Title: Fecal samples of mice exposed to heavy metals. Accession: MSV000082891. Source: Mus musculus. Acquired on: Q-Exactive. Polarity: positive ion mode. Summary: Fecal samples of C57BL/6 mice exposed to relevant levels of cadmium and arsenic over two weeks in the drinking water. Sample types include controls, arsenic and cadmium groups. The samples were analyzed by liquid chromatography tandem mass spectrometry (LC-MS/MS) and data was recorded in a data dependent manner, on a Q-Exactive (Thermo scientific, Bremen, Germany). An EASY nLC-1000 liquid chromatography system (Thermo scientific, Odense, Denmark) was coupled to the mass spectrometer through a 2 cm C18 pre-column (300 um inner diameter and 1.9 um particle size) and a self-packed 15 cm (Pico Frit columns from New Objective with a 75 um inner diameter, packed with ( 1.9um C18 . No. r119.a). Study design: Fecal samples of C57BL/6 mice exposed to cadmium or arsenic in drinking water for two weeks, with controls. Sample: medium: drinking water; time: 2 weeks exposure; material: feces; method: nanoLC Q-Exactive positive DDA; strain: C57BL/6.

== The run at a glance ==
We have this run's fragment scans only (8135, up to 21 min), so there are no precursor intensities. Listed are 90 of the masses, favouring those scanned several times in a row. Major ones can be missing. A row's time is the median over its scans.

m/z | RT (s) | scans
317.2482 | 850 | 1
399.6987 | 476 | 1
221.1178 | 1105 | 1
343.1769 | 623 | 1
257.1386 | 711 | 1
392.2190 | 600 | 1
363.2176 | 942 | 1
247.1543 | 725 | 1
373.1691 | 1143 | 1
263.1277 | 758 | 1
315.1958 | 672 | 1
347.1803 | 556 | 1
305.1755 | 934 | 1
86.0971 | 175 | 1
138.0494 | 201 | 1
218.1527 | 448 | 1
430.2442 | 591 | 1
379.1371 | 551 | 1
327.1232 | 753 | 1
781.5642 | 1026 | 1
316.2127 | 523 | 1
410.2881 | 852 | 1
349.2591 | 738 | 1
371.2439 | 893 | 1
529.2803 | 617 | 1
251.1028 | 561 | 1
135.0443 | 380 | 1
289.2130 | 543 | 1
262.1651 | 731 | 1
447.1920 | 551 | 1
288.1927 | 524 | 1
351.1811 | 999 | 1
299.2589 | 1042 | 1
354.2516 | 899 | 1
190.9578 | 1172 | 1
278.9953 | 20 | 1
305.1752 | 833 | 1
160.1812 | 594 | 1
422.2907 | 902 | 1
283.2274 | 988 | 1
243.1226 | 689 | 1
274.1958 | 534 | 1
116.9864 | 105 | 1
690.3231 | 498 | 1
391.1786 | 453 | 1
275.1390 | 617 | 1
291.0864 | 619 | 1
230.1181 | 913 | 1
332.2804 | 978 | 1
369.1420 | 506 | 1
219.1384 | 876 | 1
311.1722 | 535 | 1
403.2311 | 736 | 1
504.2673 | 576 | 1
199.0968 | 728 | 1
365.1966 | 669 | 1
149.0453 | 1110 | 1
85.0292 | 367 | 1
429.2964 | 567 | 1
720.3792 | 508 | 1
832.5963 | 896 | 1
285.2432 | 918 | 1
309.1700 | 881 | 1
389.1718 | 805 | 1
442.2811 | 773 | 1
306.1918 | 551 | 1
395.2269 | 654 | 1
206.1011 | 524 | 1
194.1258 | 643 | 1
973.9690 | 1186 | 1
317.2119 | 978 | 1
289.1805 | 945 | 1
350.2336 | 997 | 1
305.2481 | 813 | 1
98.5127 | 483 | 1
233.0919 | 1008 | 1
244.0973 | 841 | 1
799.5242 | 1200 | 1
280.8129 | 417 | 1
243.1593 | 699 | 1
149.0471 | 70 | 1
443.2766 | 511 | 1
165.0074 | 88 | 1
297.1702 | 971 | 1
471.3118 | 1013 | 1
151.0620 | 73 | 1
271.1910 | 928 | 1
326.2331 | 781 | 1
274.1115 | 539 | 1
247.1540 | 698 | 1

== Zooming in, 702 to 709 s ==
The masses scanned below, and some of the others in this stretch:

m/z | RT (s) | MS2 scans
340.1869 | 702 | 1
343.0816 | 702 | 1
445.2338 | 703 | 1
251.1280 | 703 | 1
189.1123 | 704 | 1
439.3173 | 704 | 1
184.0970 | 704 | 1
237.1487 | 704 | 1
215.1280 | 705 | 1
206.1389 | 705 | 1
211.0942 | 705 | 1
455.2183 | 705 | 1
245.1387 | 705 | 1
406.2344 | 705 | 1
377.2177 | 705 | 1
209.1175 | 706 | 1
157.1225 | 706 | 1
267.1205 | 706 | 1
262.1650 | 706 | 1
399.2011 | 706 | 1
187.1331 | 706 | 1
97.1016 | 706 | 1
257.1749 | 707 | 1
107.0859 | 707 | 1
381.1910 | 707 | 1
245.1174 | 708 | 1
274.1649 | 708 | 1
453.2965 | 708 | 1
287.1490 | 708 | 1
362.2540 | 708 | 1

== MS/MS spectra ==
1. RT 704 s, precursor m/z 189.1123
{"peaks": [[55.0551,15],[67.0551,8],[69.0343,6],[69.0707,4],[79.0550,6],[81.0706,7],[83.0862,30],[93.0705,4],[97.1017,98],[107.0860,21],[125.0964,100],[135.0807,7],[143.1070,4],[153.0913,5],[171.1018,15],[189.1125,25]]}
Neutral formula C9H16O4 ([M+H]+); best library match Azelaic acid, SMILES O=C(O)CCCCCCCC(=O)O. Belongs to Fatty Acyls.
Assigned peaks: 55.0551 = C4H7+ | 67.0551 = C5H7+ | 69.0343 = C4H5O+ | 69.0707 = C5H9+ | 79.0550 = C6H7+ | 81.0706 = C6H9+ | 83.0862 = C6H11+ | 93.0705 = C7H9+ | 97.1017 = C7H13+ (loss of C2H4O4) | 107.0860 = C8H11+ | 125.0964 = C8H13O+ (loss of CH2O2 + H2O) | 135.0807 = C9H11O+ (loss of 3 H2O) | 143.1070 = C8H15O2+ (loss of CH2O2) | 153.0913 = C9H13O2+ (loss of 2 H2O) | 171.1018 = C9H15O3+ (loss of H2O) | 189.1125 = precursor

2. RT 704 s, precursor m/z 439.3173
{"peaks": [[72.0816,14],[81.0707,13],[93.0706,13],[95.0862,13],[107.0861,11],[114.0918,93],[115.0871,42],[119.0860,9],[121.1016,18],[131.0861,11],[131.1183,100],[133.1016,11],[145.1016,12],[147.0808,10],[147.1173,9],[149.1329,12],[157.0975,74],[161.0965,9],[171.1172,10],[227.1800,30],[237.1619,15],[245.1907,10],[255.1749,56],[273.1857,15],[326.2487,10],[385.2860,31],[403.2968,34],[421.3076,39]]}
Likely formula C24H42N2O5 ([M+H]+, ion C24H43N2O5+).
Assigned peaks: 72.0816 = C4H10N+ | 81.0707 = C6H9+ | 93.0706 = C7H9+ | 95.0862 = C7H11+ | 107.0861 = C8H11+ | 114.0918 = C6H12NO+ | 115.0871 = C5H11N2O+ | 119.0860 = C9H11+ | 121.1016 = C9H13+ | 131.0861 = C10H11+ | 131.1183 = C6H15N2O+ | 133.1016 = C10H13+ | 145.1016 = C11H13+ | 147.0808 = C10H11O+ | 147.1173 = C11H15+ | 149.1329 = C11H17+ | 157.0975 = C7H13N2O2+ | 161.0965 = C11H13O+ | 171.1172 = C13H15+ | 227.1800 = C17H23+ | 237.1619 = C13H21N2O2+ | 245.1907 = C17H25O+ | 326.2487 = C22H32NO+ | 385.2860 = C24H37N2O2+ (loss of 3 H2O) | 403.2968 = C24H39N2O3+ (loss of 2 H2O) | 421.3076 = C24H41N2O4+ (loss of H2O)

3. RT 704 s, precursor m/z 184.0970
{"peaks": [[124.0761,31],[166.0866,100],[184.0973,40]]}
Composition C9H14NO3+; not identified further.
Assigned peaks: 124.0761 = C7H10NO+ (loss of C2H4O2) | 166.0866 = C9H12NO2+ (loss of H2O) | 184.0973 = precursor

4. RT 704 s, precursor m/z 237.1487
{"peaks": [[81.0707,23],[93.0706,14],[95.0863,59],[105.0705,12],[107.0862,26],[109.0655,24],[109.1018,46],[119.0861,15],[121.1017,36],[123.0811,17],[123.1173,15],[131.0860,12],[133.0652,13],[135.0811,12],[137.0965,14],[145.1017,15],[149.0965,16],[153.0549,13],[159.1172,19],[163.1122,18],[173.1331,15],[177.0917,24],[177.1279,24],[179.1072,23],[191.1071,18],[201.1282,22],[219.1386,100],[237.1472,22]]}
Composition C14H21O3+; not identified further.
Assigned peaks: 81.0707 = C6H9+ | 93.0706 = C7H9+ | 95.0863 = C7H11+ | 105.0705 = C8H9+ | 107.0862 = C8H11+ | 109.0655 = C7H9O+ | 109.1018 = C8H13+ | 119.0861 = C9H11+ | 121.1017 = C9H13+ | 123.0811 = C8H11O+ | 123.1173 = C9H15+ | 131.0860 = C10H11+ | 133.0652 = C9H9O+ | 135.0811 = C9H11O+ | 137.0965 = C9H13O+ | 145.1017 = C11H13+ (loss of C3H8O3) | 149.0965 = C10H13O+ (loss of C4H8O2) | 153.0549 = C8H9O3+ (loss of C6H12) | 159.1172 = C12H15+ (loss of C2H6O3) | 163.1122 = C11H15O+ (loss of C3H6O2) | 173.1331 = C13H17+ (loss of CH2O2 + H2O) | 177.0917 = C11H13O2+ (loss of C3H8O) | 177.1279 = C12H17O+ (loss of C2H4O2) | 179.1072 = C11H15O2+ (loss of C3H6O) | 191.1071 = C12H15O2+ (loss of C2H6O) | 201.1282 = C14H17O+ (loss of 2 H2O) | 219.1386 = C14H19O2+ (loss of H2O) | 237.1472 = precursor

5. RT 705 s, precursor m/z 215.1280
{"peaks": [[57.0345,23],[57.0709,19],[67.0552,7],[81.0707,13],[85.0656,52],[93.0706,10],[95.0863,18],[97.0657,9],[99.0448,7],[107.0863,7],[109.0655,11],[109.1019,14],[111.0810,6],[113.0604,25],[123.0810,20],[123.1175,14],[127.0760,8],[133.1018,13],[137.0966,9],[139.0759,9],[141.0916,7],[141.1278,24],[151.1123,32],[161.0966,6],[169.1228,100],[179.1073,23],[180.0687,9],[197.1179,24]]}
Likely formula C11H18O4 ([M+H]+, ion C11H19O4+).
Assigned peaks: 57.0345 = C3H5O+ | 57.0709 = C4H9+ | 67.0552 = C5H7+ | 81.0707 = C6H9+ | 85.0656 = C5H9O+ | 93.0706 = C7H9+ | 95.0863 = C7H11+ | 97.0657 = C6H9O+ | 99.0448 = C5H7O2+ | 107.0863 = C8H11+ | 109.0655 = C7H9O+ | 109.1019 = C8H13+ | 111.0810 = C7H11O+ | 113.0604 = C6H9O2+ | 123.0810 = C8H11O+ (loss of C3H8O3) | 123.1175 = C9H15+ (loss of C2H4O4) | 127.0760 = C7H11O2+ (loss of C4H8O2) | 133.1018 = C10H13+ | 137.0966 = C9H13O+ (loss of C2H6O3) | 139.0759 = C8H11O2+ (loss of C3H8O2) | 141.0916 = C8H13O2+ (loss of C3H6O2) | 141.1278 = C9H17O+ (loss of C2H2O3) | 151.1123 = C10H15O+ (loss of CH2O2 + H2O) | 161.0966 = C11H13O+ (loss of 3 H2O) | 169.1228 = C10H17O2+ (loss of CH2O2) | 179.1073 = C11H15O2+ (loss of 2 H2O) | 197.1179 = C11H17O3+ (loss of H2O)

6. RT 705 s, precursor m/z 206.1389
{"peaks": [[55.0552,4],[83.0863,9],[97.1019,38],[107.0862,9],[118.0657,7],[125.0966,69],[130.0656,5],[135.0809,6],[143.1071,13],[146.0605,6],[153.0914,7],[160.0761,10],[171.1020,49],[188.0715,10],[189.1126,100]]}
Elutes with scan 1, and together they fit one molecule, C9H16O4, as [M+H]+ there and [M+NH4]+ here. So this ion is probably C9H20NO4+.
Candidates for C9H16O4 [M+NH4]+, with the chance of each: Azelaic acid, O=C(O)CCCCCCCC(=O)O 0.28 | not listed 0.72
Assigned peaks: 83.0863 = C6H11+ | 97.1019 = C7H13+ | 107.0862 = C8H11+ | 125.0966 = C8H13O+ | 135.0809 = C9H11O+ | 143.1071 = C8H15O2+ (loss of CH5NO2) | 153.0914 = C9H13O2+ (loss of 2 H2O + NH3) | 171.1020 = C9H15O3+ (loss of H2O + NH3) | 189.1126 = C9H17O4+ (loss of NH3)

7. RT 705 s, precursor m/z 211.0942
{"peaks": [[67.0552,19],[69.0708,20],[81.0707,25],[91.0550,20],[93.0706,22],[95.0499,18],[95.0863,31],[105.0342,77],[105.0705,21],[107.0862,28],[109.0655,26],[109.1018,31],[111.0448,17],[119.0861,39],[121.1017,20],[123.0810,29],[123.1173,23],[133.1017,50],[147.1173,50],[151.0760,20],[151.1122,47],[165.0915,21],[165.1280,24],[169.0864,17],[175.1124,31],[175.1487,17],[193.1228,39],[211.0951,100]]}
Elutes with scan 1, and together they fit one molecule, C9H16O4, as [M+H]+ there and [M+Na]+ here. So this ion is probably C9H16NaO4+.
Assigned peaks: 67.0552 = C5H7+ | 69.0708 = C5H9+ | 81.0707 = C6H9+ | 91.0550 = C7H7+ | 93.0706 = C7H9+ | 95.0499 = C6H7O+ | 95.0863 = C7H11+ | 105.0342 = C7H5O+ | 105.0705 = C8H9+ | 107.0862 = C8H11+ | 109.0655 = C7H9O+ | 109.1018 = C8H13+ | 111.0448 = C6H7O2+ | 119.0861 = C9H11+ | 123.0810 = C8H11O+ | 151.0760 = C9H11O2+ | 169.0864 = C9H13O3+ | 211.0951 = precursor

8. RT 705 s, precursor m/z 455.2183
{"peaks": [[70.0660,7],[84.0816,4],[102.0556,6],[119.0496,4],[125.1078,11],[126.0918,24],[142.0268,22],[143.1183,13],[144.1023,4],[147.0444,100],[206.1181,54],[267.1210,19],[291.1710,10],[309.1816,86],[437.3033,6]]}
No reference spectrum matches. Ranked ion formulas (unconfirmed): C25H31N2O6+ 0.58. The first would be C25H30N2O6 as [M+H]+. Assuming C25H31N2O6+: peaks explained: 309.1816 C16H25N2O4+, 291.1710 C16H23N2O3+, 206.1181 C12H16NO2+, 147.0444 C9H7O2+, 144.1023 C7H14NO2+, 143.1183 C7H15N2O+, 126.0918 C7H12NO+, 125.1078 C7H13N2+, 102.0556 C4H8NO2+, 84.0816 C5H10N+, 70.0660 C4H8N+.

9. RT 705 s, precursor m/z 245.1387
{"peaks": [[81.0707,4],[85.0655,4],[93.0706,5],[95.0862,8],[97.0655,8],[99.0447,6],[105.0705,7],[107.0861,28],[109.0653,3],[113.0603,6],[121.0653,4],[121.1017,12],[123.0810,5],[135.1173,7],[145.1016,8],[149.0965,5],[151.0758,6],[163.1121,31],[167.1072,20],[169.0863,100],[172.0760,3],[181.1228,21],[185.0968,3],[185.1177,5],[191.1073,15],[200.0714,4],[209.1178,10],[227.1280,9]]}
Likely formula C12H20O5 ([M+H]+, ion C12H21O5+).
Assigned peaks: 85.0655 = C5H9O+ | 93.0706 = C7H9+ | 95.0862 = C7H11+ | 97.0655 = C6H9O+ | 99.0447 = C5H7O2+ | 105.0705 = C8H9+ | 107.0861 = C8H11+ | 113.0603 = C6H9O2+ | 121.1017 = C9H13+ | 123.0810 = C8H11O+ | 135.1173 = C10H15+ | 145.1016 = C11H13+ | 149.0965 = C10H13O+ | 151.0758 = C9H11O2+ | 163.1121 = C11H15O+ | 167.1072 = C10H15O2+ (loss of C2H6O3) | 169.0863 = C9H13O3+ (loss of C3H8O2) | 181.1228 = C11H17O2+ (loss of CH2O2 + H2O) | 185.1177 = C10H17O3+ (loss of C2H4O2) | 191.1073 = C12H15O2+ (loss of 3 H2O) | 209.1178 = C12H17O3+ (loss of 2 H2O) | 227.1280 = C12H19O4+ (loss of H2O)

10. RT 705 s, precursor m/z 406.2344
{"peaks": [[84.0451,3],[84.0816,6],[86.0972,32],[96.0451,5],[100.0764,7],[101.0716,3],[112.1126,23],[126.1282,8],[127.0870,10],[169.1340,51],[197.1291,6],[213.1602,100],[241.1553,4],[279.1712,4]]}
Likely formula C21H31N3O5 ([M+H]+, ion C21H32N3O5+).
Assigned peaks: 84.0816 = C5H10N+ | 86.0972 = C5H12N+ | 96.0451 = C5H6NO+ | 100.0764 = C5H10NO+ | 112.1126 = C7H14N+ | 126.1282 = C8H16N+ | 127.0870 = C6H11N2O+ | 169.1340 = C9H17N2O+ | 197.1291 = C10H17N2O2+ | 213.1602 = C11H21N2O2+ | 279.1712 = C15H23N2O3+

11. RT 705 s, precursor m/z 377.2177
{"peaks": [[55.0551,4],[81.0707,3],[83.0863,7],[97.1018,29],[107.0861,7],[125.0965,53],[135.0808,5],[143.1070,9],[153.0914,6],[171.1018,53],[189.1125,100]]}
Appears at about the same time as scan 1, and together they fit one molecule, C9H16O4, as [M+H]+ there and [2M+H]+ here. So this ion is probably C18H33O8+.
Assigned peaks: 83.0863 = C6H11+ | 97.1018 = C7H13+ | 107.0861 = C8H11+ | 125.0965 = C8H13O+ | 135.0808 = C9H11O+ | 143.1070 = C8H15O2+ | 153.0914 = C9H13O2+ | 171.1018 = C9H15O3+ | 189.1125 = C9H17O4+

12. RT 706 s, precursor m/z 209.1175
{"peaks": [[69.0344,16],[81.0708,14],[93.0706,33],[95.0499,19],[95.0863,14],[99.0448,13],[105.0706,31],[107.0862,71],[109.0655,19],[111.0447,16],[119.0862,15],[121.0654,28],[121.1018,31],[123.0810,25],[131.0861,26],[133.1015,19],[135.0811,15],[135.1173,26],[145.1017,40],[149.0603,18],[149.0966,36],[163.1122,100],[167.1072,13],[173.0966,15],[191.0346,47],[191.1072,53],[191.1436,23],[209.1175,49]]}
Composition C12H17O3+; not identified further.
Assigned peaks: 69.0344 = C4H5O+ | 81.0708 = C6H9+ | 93.0706 = C7H9+ | 95.0499 = C6H7O+ | 95.0863 = C7H11+ | 99.0448 = C5H7O2+ | 105.0706 = C8H9+ | 107.0862 = C8H11+ | 109.0655 = C7H9O+ | 111.0447 = C6H7O2+ (loss of C6H10O) | 119.0862 = C9H11+ (loss of C3H6O3) | 121.0654 = C8H9O+ (loss of C4H8O2) | 121.1018 = C9H13+ (loss of C3H4O3) | 123.0810 = C8H11O+ (loss of C4H6O2) | 131.0861 = C10H11+ (loss of C2H6O3) | 133.1015 = C10H13+ (loss of C2H4O3) | 135.0811 = C9H11O+ (loss of C3H6O2) | 135.1173 = C10H15+ (loss of C2H2O3) | 145.1017 = C11H13+ (loss of CH2O2 + H2O) | 149.0603 = C9H9O2+ (loss of C3H8O) | 149.0966 = C10H13O+ (loss of C2H4O2) | 163.1122 = C11H15O+ (loss of CH2O2) | 167.1072 = C10H15O2+ (loss of C2H2O) | 173.0966 = C12H13O+ (loss of 2 H2O) | 191.1072 = C12H15O2+ (loss of H2O) | 209.1175 = precursor

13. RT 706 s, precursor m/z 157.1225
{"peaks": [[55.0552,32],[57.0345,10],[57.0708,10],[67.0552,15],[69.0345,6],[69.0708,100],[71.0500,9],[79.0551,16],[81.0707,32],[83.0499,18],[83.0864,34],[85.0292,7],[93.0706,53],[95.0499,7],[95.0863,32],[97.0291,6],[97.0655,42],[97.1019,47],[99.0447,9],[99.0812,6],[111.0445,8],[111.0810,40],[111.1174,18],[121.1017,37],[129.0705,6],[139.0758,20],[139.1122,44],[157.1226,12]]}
Likely formula C9H16O2 ([M+H]+, ion C9H17O2+). Likely class: Lactones.
Candidates for C9H16O2 [M+H]+, with the chance of each: Hept-trans-2-en-1-yl acetate, CCCCC=CCOC(C)=O 0.04 | hex-2-en-1-yl propanoate, CCCC=CCOC(=O)CC 0.04 | Delta-nonalactone, CCCCC1CCCC(=O)O1 0.04 | Allyl hexanoate, C=CCOC(=O)CCCCC 0.03 | not listed 0.85
Assigned peaks: 55.0552 = C4H7+ | 57.0345 = C3H5O+ | 57.0708 = C4H9+ | 67.0552 = C5H7+ (loss of C4H10O2) | 69.0345 = C4H5O+ (loss of C5H12O) | 69.0708 = C5H9+ (loss of C4H8O2) | 71.0500 = C4H7O+ (loss of C5H10O) | 79.0551 = C6H7+ | 81.0707 = C6H9+ (loss of C3H8O2) | 83.0499 = C5H7O+ (loss of C4H10O) | 83.0864 = C6H11+ (loss of C3H6O2) | 85.0292 = C4H5O2+ (loss of C5H12) | 93.0706 = C7H9+ | 95.0499 = C6H7O+ | 95.0863 = C7H11+ (loss of C2H6O2) | 97.0655 = C6H9O+ (loss of C3H8O) | 97.1019 = C7H13+ (loss of C2H4O2) | 99.0447 = C5H7O2+ (loss of C4H10) | 99.0812 = C6H11O+ (loss of C3H6O) | 111.0810 = C7H11O+ (loss of C2H6O) | 111.1174 = C8H15+ (loss of CH2O2) | 121.1017 = C9H13+ (loss of 2 H2O) | 139.1122 = C9H15O+ (loss of H2O) | 157.1226 = precursor

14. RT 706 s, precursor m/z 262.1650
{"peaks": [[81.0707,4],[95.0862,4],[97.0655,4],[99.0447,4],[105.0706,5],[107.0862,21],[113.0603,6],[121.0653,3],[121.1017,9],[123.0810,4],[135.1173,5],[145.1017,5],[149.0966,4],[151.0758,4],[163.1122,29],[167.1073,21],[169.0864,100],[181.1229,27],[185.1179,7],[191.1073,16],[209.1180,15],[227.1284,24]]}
Appears at about the same time as scan 9, and the two masses fit one molecule, C12H20O5, as [M+H]+ there and [M+NH4]+ here. The ion is then C12H24NO5+.
Assigned peaks: 97.0655 = C6H9O+ | 99.0447 = C5H7O2+ | 105.0706 = C8H9+ | 107.0862 = C8H11+ | 113.0603 = C6H9O2+ | 121.1017 = C9H13+ | 135.1173 = C10H15+ | 145.1017 = C11H13+ | 149.0966 = C10H13O+ | 163.1122 = C11H15O+ | 167.1073 = C10H15O2+ | 169.0864 = C9H13O3+ | 181.1229 = C11H17O2+ | 185.1179 = C10H17O3+ (loss of C2H7NO2) | 191.1073 = C12H15O2+ | 209.1180 = C12H17O3+ (loss of 2 H2O + NH3) | 227.1284 = C12H19O4+ (loss of H2O + NH3)

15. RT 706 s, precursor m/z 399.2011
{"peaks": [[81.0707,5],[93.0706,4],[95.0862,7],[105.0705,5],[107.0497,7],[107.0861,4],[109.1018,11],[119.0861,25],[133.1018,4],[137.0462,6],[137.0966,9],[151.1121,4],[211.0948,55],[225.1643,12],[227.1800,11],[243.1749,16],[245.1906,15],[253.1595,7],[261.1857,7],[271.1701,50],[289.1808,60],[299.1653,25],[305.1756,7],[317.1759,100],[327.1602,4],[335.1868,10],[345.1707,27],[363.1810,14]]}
Composition C20H31O8+; not identified further.
Assigned peaks: 81.0707 = C6H9+ | 93.0706 = C7H9+ | 95.0862 = C7H11+ | 105.0705 = C8H9+ | 107.0497 = C7H7O+ | 109.1018 = C8H13+ | 119.0861 = C9H11+ | 137.0966 = C9H13O+ | 225.1643 = C17H21+ | 227.1800 = C17H23+ | 243.1749 = C17H23O+ | 245.1906 = C17H25O+ | 253.1595 = C18H21O+ | 261.1857 = C17H25O2+ | 271.1701 = C18H23O2+ | 289.1808 = C18H25O3+ | 299.1653 = C19H23O3+ | 305.1756 = C18H25O4+ (loss of C2H6O4) | 317.1759 = C19H25O4+ | 327.1602 = C20H23O4+ | 335.1868 = C19H27O5+ (loss of CH2O2 + H2O) | 345.1707 = C20H25O5+ (loss of 3 H2O) | 363.1810 = C20H27O6+ (loss of 2 H2O)

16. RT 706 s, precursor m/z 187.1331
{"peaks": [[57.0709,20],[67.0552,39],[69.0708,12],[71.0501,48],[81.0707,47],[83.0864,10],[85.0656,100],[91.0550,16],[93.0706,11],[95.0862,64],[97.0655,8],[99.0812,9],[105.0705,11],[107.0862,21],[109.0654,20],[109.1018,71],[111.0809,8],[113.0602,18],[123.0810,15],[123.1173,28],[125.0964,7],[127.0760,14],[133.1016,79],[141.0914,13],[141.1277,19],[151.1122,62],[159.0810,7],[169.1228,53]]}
Composition C10H19O3+; not identified further.
Assigned peaks: 57.0709 = C4H9+ | 67.0552 = C5H7+ | 69.0708 = C5H9+ | 71.0501 = C4H7O+ | 81.0707 = C6H9+ | 83.0864 = C6H11+ | 85.0656 = C5H9O+ | 91.0550 = C7H7+ | 93.0706 = C7H9+ | 95.0862 = C7H11+ (loss of C3H8O3) | 97.0655 = C6H9O+ (loss of C4H10O2) | 99.0812 = C6H11O+ (loss of C4H8O2) | 105.0705 = C8H9+ | 107.0862 = C8H11+ | 109.0654 = C7H9O+ | 109.1018 = C8H13+ (loss of C2H6O3) | 111.0809 = C7H11O+ (loss of C3H8O2) | 113.0602 = C6H9O2+ (loss of C4H10O) | 123.0810 = C8H11O+ | 123.1173 = C9H15+ (loss of CH2O2 + H2O) | 125.0964 = C8H13O+ (loss of C2H6O2) | 127.0760 = C7H11O2+ (loss of C3H8O) | 133.1016 = C10H13+ (loss of 3 H2O) | 141.0914 = C8H13O2+ (loss of C2H6O) | 141.1277 = C9H17O+ (loss of CH2O2) | 151.1122 = C10H15O+ (loss of 2 H2O) | 169.1228 = C10H17O2+ (loss of H2O)

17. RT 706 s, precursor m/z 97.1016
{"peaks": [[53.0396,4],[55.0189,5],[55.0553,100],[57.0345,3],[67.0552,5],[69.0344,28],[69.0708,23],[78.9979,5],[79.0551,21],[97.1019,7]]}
Composition C7H13+; not identified further.
Assigned peaks: 55.0553 = C4H7+ (loss of C3H6) | 67.0552 = C5H7+ (loss of C2H6) | 69.0708 = C5H9+ (loss of C2H4) | 97.1019 = precursor

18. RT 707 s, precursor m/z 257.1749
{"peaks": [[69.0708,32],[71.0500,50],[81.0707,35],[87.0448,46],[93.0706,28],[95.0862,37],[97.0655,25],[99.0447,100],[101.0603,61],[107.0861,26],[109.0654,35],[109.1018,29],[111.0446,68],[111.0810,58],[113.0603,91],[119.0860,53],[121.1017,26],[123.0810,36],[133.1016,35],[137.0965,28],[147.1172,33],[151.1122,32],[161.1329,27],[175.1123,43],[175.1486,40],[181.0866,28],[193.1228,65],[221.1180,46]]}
Composition C14H25O4+; not identified further. A better scan would help confirm this.
Assigned peaks: 69.0708 = C5H9+ | 71.0500 = C4H7O+ | 81.0707 = C6H9+ | 87.0448 = C4H7O2+ | 93.0706 = C7H9+ | 95.0862 = C7H11+ | 97.0655 = C6H9O+ | 99.0447 = C5H7O2+ | 101.0603 = C5H9O2+ | 107.0861 = C8H11+ | 109.0654 = C7H9O+ | 109.1018 = C8H13+ | 111.0446 = C6H7O2+ | 111.0810 = C7H11O+ | 113.0603 = C6H9O2+ | 119.0860 = C9H11+ | 121.1017 = C9H13+ | 123.0810 = C8H11O+ | 133.1016 = C10H13+ | 137.0965 = C9H13O+ | 147.1172 = C11H15+ | 151.1122 = C10H15O+ | 161.1329 = C12H17+ | 175.1123 = C12H15O+ | 175.1486 = C13H19+ | 193.1228 = C12H17O2+

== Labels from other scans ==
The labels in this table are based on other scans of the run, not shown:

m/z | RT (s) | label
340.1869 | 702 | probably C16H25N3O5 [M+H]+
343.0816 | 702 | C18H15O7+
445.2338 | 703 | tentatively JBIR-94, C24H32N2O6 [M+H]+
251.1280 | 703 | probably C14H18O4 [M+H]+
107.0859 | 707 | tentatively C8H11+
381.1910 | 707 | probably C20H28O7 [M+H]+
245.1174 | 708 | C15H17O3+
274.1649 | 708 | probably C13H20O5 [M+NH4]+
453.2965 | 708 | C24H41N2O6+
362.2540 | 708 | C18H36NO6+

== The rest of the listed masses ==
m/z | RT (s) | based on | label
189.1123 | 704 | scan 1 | putatively Azelaic acid, C9H16O4 [M+H]+
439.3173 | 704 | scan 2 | probably C24H42N2O5 [M+H]+
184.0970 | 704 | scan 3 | C9H14NO3+
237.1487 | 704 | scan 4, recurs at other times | C14H21O3+ (perhaps background, or a peak's tail)
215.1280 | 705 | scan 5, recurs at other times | probably C11H18O4 [M+H]+ (perhaps background, or a peak's tail)
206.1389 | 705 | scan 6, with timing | probably [M+NH4]+ of the molecule that gives 189.1123 (putatively Azelaic acid)
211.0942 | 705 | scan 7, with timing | probably [M+Na]+ of the molecule that gives 189.1123 (putatively Azelaic acid)
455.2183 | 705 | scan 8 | unassigned
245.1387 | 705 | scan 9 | probably C12H20O5 [M+H]+
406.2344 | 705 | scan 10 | probably C21H31N3O5 [M+H]+
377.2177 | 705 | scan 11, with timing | probably [2M+H]+ of the molecule that gives 189.1123 (putatively Azelaic acid)
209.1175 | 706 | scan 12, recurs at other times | C12H17O3+ (perhaps background, or a peak's tail)
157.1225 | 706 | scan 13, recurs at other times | probably C9H16O2 [M+H]+ (perhaps background, or a peak's tail)
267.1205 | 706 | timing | probably [M+Na]+ of the molecule that gives 245.1387 (C12H20O5)
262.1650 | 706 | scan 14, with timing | probably [M+NH4]+ of the molecule that gives 245.1387 (C12H20O5)
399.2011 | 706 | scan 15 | C20H31O8+
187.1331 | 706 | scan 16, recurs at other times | C10H19O3+ (perhaps background, or a peak's tail)
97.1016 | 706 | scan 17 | C7H13+
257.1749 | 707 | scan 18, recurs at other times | probably C14H25O4+ (perhaps background, or a peak's tail)
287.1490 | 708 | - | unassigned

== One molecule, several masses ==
- At 704 s, 4 masses probably come from one molecule, putatively Azelaic acid (C9H16O4): 189.1123 [M+H]+, 211.0942 [M+Na]+, 206.1389 [M+NH4]+ and 377.2177 [2M+H]+.
- At 705 s, 3 masses probably come from one molecule, C12H20O5: 245.1387 [M+H]+, 267.1205 [M+Na]+ and 262.1650 [M+NH4]+.